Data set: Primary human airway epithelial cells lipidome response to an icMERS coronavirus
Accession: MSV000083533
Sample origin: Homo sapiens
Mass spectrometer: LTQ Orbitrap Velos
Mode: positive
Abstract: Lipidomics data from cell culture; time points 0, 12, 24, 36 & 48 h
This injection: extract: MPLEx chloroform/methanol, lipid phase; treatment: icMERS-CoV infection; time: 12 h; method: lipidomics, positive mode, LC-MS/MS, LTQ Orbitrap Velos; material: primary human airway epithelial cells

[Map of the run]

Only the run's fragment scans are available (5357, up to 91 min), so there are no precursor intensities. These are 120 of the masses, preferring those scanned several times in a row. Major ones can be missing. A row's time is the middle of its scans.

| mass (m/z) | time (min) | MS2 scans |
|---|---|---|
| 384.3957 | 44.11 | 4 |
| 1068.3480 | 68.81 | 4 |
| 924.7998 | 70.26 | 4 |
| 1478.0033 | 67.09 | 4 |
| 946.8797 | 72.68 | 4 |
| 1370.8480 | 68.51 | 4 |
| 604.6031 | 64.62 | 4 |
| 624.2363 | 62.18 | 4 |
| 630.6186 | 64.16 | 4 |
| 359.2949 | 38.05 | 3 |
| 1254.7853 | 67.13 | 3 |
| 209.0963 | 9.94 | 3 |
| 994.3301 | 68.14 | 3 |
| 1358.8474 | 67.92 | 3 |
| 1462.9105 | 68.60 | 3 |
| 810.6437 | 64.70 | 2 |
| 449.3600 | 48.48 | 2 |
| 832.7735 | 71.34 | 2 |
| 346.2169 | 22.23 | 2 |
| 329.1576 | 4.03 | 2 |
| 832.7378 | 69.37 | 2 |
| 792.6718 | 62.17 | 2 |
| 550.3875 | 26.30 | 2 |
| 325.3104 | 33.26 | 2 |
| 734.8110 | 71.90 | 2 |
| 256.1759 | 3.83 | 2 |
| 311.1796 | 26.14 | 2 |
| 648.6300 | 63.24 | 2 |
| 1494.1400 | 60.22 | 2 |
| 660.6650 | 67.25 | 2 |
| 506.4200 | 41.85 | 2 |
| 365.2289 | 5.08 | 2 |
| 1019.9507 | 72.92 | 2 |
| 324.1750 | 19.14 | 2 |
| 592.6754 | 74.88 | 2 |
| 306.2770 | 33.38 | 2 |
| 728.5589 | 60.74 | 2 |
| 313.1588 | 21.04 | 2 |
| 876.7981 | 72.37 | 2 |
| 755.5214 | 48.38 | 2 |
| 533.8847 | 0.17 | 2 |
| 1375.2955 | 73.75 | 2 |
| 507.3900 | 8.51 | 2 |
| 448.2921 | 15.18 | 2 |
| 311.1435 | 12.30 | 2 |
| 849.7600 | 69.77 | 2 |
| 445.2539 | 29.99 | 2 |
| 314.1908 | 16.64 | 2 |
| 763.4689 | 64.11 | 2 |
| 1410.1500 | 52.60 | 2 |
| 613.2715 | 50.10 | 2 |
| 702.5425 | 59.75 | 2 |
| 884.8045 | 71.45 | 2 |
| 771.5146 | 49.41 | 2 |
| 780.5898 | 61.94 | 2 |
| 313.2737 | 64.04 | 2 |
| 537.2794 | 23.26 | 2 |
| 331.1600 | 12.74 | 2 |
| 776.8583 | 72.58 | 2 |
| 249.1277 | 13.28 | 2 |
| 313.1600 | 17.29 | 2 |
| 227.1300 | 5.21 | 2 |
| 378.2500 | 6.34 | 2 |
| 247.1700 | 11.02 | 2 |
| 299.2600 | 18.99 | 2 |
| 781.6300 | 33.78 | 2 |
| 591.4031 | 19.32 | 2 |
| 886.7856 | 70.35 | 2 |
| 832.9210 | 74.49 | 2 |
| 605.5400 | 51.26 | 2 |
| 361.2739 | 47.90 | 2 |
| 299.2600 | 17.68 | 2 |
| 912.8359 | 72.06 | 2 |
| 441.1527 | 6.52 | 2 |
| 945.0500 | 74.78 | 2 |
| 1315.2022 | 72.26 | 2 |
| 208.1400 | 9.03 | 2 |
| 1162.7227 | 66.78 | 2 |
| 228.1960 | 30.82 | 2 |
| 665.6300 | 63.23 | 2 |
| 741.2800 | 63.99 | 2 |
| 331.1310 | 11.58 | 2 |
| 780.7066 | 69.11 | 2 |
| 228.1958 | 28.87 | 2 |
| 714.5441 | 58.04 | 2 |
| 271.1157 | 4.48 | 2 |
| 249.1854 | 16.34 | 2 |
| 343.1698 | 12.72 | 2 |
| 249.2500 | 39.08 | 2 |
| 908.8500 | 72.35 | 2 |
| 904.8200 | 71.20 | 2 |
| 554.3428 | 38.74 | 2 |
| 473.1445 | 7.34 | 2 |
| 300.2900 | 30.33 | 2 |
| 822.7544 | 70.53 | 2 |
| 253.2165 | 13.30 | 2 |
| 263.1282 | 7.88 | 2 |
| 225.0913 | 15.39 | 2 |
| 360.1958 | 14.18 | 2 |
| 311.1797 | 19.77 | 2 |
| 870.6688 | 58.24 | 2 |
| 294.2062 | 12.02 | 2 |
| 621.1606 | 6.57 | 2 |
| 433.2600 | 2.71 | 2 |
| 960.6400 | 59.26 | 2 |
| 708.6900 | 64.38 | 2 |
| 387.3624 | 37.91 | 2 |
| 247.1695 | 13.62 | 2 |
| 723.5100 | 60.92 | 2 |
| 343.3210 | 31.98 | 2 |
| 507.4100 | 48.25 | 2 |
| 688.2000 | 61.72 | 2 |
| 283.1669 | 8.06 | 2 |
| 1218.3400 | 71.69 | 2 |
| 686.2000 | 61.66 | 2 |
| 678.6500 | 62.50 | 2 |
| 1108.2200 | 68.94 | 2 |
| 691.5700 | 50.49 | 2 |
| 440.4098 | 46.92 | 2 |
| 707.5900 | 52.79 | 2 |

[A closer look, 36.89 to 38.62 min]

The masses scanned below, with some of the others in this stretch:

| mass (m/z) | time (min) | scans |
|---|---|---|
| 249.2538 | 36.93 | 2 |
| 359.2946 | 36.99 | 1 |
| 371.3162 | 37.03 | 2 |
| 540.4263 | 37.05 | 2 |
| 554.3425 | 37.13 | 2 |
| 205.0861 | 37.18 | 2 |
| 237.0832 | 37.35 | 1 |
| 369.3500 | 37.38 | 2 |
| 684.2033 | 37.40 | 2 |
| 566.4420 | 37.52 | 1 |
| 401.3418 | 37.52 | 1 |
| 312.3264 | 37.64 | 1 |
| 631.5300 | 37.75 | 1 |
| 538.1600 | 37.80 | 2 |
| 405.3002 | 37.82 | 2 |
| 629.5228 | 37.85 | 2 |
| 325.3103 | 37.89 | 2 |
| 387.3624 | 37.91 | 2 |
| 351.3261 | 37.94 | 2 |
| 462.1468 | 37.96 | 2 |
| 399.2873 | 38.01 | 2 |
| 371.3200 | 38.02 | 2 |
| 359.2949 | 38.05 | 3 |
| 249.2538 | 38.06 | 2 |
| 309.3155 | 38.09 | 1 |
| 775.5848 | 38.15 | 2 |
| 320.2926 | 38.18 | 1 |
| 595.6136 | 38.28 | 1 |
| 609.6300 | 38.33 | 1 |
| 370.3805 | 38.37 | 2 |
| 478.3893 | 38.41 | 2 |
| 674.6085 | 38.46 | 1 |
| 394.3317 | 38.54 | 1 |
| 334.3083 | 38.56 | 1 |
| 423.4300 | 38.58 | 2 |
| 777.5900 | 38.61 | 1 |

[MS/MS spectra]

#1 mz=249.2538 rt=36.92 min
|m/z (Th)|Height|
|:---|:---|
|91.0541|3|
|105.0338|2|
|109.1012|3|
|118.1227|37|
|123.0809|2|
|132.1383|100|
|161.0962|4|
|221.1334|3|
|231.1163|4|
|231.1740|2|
By mass alone: 132.1383 C7H18NO+, 118.1227 C6H16NO+.

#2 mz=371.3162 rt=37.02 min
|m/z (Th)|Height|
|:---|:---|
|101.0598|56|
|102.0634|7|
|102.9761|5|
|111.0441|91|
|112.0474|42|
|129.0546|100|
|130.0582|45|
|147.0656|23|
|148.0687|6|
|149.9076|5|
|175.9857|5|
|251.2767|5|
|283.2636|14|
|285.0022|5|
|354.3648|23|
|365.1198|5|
[M+H]+ of C22H42O4, probably Di(2-ethylhexyl) adipate, CCCCC(CC)COC(=O)CCCCC(=O)OCC(CC)CCCC.
Ranked candidates for C22H42O4 [M+H]+: Di(2-ethylhexyl) adipate, CCCCC(CC)COC(=O)CCCCC(=O)OCC(CC)CCCC: 84% | other: 16%
Peak assignments: 101.0598: C5H9O2+ | 111.0441: C6H7O2+ | 129.0546: C6H9O3+ | 147.0656: C6H11O4+ | 283.2636: C18H35O2+ (loss of C4H8O2)

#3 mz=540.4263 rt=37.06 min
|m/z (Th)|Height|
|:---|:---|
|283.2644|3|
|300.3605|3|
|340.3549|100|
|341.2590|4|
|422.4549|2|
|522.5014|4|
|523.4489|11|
Ion formula C31H58NO6+; adduct and structure open. This scan alone may not settle the call.

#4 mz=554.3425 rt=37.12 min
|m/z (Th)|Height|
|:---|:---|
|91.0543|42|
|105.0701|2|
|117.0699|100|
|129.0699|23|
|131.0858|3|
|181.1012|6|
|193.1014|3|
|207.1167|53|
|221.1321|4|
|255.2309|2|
Tentative formulas, best first: C26H53NO9P+ 0.11. By mass alone: 129.0699 C10H9+, 117.0699 C9H9+, 91.0543 C7H7+.

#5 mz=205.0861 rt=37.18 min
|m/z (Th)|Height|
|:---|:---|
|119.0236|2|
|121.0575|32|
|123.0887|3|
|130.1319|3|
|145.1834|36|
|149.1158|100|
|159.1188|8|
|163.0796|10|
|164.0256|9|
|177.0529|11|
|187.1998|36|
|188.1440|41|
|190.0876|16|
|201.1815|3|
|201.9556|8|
Tentative composition C12H13O3+. This scan alone may not settle the call. Much of the strong signal is not assigned to this ion.

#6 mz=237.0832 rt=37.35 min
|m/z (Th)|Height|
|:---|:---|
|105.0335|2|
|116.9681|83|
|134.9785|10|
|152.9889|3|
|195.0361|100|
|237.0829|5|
Reads as inorganic or metal-containing ion.

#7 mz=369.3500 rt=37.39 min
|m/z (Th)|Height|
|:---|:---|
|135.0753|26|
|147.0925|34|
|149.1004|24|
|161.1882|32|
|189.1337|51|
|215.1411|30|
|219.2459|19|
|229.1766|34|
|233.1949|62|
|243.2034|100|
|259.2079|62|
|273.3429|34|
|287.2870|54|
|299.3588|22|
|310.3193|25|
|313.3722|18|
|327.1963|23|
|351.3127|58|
Ion formula C27H45+; adduct and structure open. This scan alone may not settle the call. Much of the strong signal is not assigned to this ion.

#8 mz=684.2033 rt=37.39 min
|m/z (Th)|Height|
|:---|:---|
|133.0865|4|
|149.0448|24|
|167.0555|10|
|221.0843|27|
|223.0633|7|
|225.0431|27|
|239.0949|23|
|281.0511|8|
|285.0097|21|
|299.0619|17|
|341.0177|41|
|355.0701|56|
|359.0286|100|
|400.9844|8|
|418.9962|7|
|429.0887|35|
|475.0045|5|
Reads as siloxane background ion.

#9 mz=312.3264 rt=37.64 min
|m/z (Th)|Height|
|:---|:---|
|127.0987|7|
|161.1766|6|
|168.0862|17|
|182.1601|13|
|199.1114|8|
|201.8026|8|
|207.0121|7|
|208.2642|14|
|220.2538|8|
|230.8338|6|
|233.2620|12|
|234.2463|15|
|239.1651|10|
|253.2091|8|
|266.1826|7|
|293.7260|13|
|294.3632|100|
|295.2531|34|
Tentative composition C20H42NO+. Much of the strong signal is not assigned to this ion.

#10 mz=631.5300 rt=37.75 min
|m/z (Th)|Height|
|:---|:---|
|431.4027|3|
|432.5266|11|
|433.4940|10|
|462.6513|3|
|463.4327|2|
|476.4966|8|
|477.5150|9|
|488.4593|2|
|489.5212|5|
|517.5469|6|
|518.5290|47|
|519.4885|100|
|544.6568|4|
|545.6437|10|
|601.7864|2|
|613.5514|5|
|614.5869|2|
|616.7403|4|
Reads as inorganic or metal-containing ion.

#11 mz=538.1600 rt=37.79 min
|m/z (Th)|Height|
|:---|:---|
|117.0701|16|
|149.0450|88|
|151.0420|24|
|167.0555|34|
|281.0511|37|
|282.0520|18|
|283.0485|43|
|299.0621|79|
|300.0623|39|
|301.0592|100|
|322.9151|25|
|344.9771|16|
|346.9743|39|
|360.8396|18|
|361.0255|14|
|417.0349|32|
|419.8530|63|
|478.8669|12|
By mass alone: 117.0701 C9H9+.

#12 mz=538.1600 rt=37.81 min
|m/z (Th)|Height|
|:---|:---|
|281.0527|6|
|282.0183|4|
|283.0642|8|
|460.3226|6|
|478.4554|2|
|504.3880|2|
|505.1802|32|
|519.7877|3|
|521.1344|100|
Neutral losses: NH3 to 521.1344.

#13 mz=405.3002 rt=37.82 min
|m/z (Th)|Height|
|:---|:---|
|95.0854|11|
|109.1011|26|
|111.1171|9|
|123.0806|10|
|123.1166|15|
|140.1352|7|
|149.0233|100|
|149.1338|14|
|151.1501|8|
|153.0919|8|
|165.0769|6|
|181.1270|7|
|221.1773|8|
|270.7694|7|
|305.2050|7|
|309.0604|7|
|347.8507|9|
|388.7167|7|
Tentative composition C25H41O4+.
Peak assignments: 95.0854: C7H11+ | 109.1011: C8H13+ | 111.1171: C8H15+ | 123.0806: C8H11O+ | 123.1166: C9H15+ | 149.0233: C8H5O3+ | 153.0919: C9H13O2+

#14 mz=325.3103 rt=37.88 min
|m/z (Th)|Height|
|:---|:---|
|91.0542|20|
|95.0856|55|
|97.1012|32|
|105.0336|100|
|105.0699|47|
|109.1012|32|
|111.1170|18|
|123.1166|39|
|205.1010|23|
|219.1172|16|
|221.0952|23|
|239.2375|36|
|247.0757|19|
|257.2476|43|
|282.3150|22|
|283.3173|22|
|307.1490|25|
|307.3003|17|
Ion formula C21H41O2+; adduct and structure open.
Peak assignments: 91.0542: C7H7+ | 95.0856: C7H11+ | 97.1012: C7H13+ | 105.0699: C8H9+ | 109.1012: C8H13+ | 111.1170: C8H15+ | 123.1166: C9H15+ | 239.2375: C16H31O+ (loss of C5H10O) | 257.2476: C16H33O2+ (loss of C5H8) | 307.3003: C21H39O+ (loss of H2O)

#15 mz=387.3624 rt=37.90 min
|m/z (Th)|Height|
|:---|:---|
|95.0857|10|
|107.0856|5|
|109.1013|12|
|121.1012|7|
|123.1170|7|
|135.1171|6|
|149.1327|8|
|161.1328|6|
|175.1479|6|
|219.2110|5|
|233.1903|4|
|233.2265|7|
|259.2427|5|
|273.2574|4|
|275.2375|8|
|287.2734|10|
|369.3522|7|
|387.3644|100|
Ion formula C27H47O+; adduct and structure open. Class: Steroids and steroid derivatives.
Peak assignments: 95.0857: C7H11+ | 107.0856: C8H11+ | 109.1013: C8H13+ | 121.1012: C9H13+ | 123.1170: C9H15+ | 135.1171: C10H15+ | 149.1327: C11H17+ | 161.1328: C12H17+ | 175.1479: C13H19+ | 219.2110: C16H27+ | 233.1903: C16H25O+ | 233.2265: C17H29+ | 259.2427: C19H31+ | 273.2574: C20H33+ | 275.2375: C19H31O+ | 287.2734: C21H35+ | 369.3522: C27H45+ (loss of H2O) | 387.3644: C27H47O+ precursor

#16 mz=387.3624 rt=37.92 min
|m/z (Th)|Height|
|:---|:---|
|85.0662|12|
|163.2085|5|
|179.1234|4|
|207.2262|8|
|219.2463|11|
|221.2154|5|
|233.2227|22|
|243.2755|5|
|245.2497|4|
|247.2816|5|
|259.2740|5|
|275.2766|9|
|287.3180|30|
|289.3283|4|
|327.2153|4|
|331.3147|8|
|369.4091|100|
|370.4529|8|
Ion formula C27H47O+; adduct and structure open. This scan alone may not settle the call. Much of the strong signal is not assigned to this ion.

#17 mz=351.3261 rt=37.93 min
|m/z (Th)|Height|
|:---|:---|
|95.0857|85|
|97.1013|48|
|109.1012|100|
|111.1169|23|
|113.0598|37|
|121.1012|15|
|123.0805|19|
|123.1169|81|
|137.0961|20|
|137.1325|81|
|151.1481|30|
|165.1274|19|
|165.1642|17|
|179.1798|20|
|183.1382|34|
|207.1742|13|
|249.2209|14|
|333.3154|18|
Ion formula C23H43O2+; adduct and structure open.
Peak assignments: 95.0857: C7H11+ | 97.1013: C7H13+ | 109.1012: C8H13+ | 111.1169: C8H15+ | 113.0598: C6H9O2+ | 121.1012: C9H13+ | 123.0805: C8H11O+ | 123.1169: C9H15+ | 137.0961: C9H13O+ | 137.1325: C10H17+ | 151.1481: C11H19+ | 165.1274: C11H17O+ | 165.1642: C12H21+ | 179.1798: C13H23+ | 183.1382: C11H19O2+ | 207.1742: C14H23O+ | 249.2209: C17H29O+ | 333.3154: C23H41O+ (loss of H2O)

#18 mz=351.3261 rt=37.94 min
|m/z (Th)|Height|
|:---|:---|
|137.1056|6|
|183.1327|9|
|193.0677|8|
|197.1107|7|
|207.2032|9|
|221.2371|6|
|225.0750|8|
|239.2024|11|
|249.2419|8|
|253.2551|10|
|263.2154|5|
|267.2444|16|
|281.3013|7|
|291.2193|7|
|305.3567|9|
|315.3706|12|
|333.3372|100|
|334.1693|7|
Ion formula C23H43O2+; adduct and structure open. This scan alone may not settle the call. Much of the strong signal is not assigned to this ion.

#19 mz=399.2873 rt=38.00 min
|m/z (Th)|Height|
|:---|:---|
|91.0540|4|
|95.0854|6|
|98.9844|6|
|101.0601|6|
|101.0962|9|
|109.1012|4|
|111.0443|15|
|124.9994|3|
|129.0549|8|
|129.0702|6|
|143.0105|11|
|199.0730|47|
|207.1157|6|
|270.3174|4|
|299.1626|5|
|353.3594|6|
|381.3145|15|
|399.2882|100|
By mass alone: 129.0702 C10H9+, 129.0549 C6H9O3+, 111.0443 C6H7O2+, 109.1012 C8H13+, 101.0601 C5H9O2+, 95.0854 C7H11+, 91.0540 C7H7+.

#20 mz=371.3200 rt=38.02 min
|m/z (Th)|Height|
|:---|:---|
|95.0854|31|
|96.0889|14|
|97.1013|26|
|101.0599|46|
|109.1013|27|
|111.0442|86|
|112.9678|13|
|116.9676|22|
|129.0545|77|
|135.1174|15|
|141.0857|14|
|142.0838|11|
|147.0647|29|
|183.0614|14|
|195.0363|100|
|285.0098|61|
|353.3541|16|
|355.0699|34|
By mass alone: 135.1174 C10H15+, 111.0442 C6H7O2+, 109.1013 C8H13+, 101.0599 C5H9O2+, 97.1013 C7H13+, 95.0854 C7H11+.

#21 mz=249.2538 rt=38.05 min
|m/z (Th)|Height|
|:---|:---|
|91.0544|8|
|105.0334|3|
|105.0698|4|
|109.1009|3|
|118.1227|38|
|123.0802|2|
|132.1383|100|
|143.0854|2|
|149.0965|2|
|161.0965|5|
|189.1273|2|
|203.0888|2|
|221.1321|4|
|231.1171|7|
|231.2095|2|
By mass alone: 132.1383 C7H18NO+, 118.1227 C6H16NO+.

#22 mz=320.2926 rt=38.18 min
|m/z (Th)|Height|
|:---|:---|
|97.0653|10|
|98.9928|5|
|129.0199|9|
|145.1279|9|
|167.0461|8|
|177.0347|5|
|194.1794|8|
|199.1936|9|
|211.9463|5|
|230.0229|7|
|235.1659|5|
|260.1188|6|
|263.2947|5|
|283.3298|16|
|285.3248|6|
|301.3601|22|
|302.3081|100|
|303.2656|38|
Neutral losses: NH3 to 303.2656. By mass alone: 97.0653 C6H9O+.

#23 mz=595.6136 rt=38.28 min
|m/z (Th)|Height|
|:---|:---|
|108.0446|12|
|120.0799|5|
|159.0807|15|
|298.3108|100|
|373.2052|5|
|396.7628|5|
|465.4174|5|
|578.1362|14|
Ion formula C38H79N2O2+; adduct and structure open.
Peak assignments: 298.3108: C19H40NO+

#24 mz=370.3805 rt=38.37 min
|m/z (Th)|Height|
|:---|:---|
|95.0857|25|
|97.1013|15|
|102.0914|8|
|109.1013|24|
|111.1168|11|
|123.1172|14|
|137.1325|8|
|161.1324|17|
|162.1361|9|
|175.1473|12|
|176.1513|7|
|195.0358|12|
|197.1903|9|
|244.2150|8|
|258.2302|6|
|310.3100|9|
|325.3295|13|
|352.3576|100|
By mass alone: 161.1324 C12H17+, 137.1325 C10H17+, 123.1172 C9H15+, 111.1168 C8H15+, 109.1013 C8H13+, 97.1013 C7H13+, 95.0857 C7H11+.

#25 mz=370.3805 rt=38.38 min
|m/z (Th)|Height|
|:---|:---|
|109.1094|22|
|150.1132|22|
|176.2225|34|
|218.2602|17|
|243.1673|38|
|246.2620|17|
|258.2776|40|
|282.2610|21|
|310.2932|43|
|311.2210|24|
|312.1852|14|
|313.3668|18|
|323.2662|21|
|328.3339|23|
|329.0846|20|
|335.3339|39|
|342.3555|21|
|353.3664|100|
Neutral losses: C3H6 to 328.3339. By mass alone: 150.1132 C6H16NO3+.

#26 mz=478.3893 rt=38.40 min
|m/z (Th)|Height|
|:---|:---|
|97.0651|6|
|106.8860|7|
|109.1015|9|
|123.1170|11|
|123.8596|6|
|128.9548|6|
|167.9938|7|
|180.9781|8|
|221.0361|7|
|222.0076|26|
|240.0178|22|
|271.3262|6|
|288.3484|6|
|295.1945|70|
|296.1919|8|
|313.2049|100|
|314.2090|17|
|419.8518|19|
By mass alone: 123.1170 C9H15+, 109.1015 C8H13+, 97.0651 C6H9O+.

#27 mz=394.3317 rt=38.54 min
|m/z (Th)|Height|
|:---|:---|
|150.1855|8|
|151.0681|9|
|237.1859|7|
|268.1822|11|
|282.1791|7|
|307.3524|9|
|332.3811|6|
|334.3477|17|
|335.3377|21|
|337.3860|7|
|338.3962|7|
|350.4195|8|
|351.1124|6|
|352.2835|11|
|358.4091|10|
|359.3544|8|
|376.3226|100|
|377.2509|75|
Ion formula C24H44NO3+; adduct and structure open.
Peak assignments: 237.1859: C15H25O2+ | 352.2835: C21H38NO3+ (loss of C3H6) | 376.3226: C24H42NO2+ (loss of H2O)

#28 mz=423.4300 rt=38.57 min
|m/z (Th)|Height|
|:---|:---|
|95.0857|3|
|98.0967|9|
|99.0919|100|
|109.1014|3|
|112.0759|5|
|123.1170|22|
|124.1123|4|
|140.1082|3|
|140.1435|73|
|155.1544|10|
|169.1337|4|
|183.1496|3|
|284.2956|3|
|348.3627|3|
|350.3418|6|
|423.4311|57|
Tentatively N-(2,2,6,6-tetramethylpiperidin-4-yl)octadecanamide, CCCCCCCCCCCCCCCCCC(=O)NC1CC(C)(C)NC(C)(C)C1 or a related isomer (C27H54N2O, [M+H]+).
Peak assignments: 98.0967: C6H12N+ | 99.0919: C5H11N2+ | 112.0759: C6H10NO+ | 123.1170: C9H15+ | 124.1123: C8H14N+ | 140.1435: C9H18N+ | 155.1544: C9H19N2+ | 169.1337: C9H17N2O+ | 350.3418: C23H44NO+ (loss of C4H11N) | 423.4311: C27H55N2O+ precursor

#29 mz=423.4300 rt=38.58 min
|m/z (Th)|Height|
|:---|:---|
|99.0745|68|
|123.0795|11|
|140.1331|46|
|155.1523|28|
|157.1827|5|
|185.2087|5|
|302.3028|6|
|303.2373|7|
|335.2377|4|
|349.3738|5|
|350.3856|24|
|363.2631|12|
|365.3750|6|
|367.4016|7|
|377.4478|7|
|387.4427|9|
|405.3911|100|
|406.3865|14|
Tentative composition C27H55N2O+. This scan alone may not settle the call. Much of the strong signal is not assigned to this ion.

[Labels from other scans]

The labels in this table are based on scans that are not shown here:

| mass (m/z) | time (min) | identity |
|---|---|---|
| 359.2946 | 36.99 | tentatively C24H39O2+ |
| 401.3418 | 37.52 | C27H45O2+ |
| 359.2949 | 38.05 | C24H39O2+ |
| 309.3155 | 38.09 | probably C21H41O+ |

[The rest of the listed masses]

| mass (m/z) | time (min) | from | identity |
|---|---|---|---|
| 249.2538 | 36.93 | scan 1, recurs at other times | not assigned (perhaps background, or a peak's tail) |
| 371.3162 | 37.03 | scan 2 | likely Di(2-ethylhexyl) adipate, C22H42O4 [M+H]+, usually a lab contaminant |
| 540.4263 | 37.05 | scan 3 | probably C31H58NO6+ |
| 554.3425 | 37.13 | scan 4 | not assigned |
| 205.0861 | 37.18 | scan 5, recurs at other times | tentatively C12H13O3+ (the spectrum may be mixed) (perhaps background, or a peak's tail) |
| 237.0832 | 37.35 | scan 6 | probably an inorganic or metal-containing ion |
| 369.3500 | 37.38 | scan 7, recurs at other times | probably C27H45+ (the spectrum may be mixed) (perhaps background, or a peak's tail) |
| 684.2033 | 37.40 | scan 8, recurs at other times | probably a siloxane background ion (perhaps background, or a peak's tail) |
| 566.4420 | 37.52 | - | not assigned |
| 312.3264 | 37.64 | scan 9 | tentatively C20H42NO+ (the spectrum may be mixed) |
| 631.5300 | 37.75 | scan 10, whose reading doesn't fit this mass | not assigned |
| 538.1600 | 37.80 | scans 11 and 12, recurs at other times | not assigned (perhaps background, or a peak's tail) |
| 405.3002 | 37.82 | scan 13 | tentatively C25H41O4+ |
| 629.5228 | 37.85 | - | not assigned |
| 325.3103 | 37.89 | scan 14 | C21H41O2+ |
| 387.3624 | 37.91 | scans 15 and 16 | C27H47O+ |
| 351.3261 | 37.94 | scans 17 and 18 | C23H43O2+ |
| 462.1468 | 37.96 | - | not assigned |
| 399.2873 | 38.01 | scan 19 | not assigned |
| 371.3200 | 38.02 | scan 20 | not assigned |
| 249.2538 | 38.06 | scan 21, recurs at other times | not assigned (perhaps background, or a peak's tail) |
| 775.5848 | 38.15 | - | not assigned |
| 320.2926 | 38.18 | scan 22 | not assigned |
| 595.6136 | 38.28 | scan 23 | C38H79N2O2+ |
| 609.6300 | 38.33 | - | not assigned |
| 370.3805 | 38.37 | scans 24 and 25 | not assigned |
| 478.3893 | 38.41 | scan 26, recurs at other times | not assigned (perhaps background, or a peak's tail) |
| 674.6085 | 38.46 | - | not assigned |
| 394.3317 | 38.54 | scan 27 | C24H44NO3+ |
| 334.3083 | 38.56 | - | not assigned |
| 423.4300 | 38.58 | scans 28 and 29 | tentatively N-(2,2,6,6-tetramethylpiperidin-4-yl)octadecanamide or an isomer, C27H54N2O [M+H]+, usually a lab contaminant |
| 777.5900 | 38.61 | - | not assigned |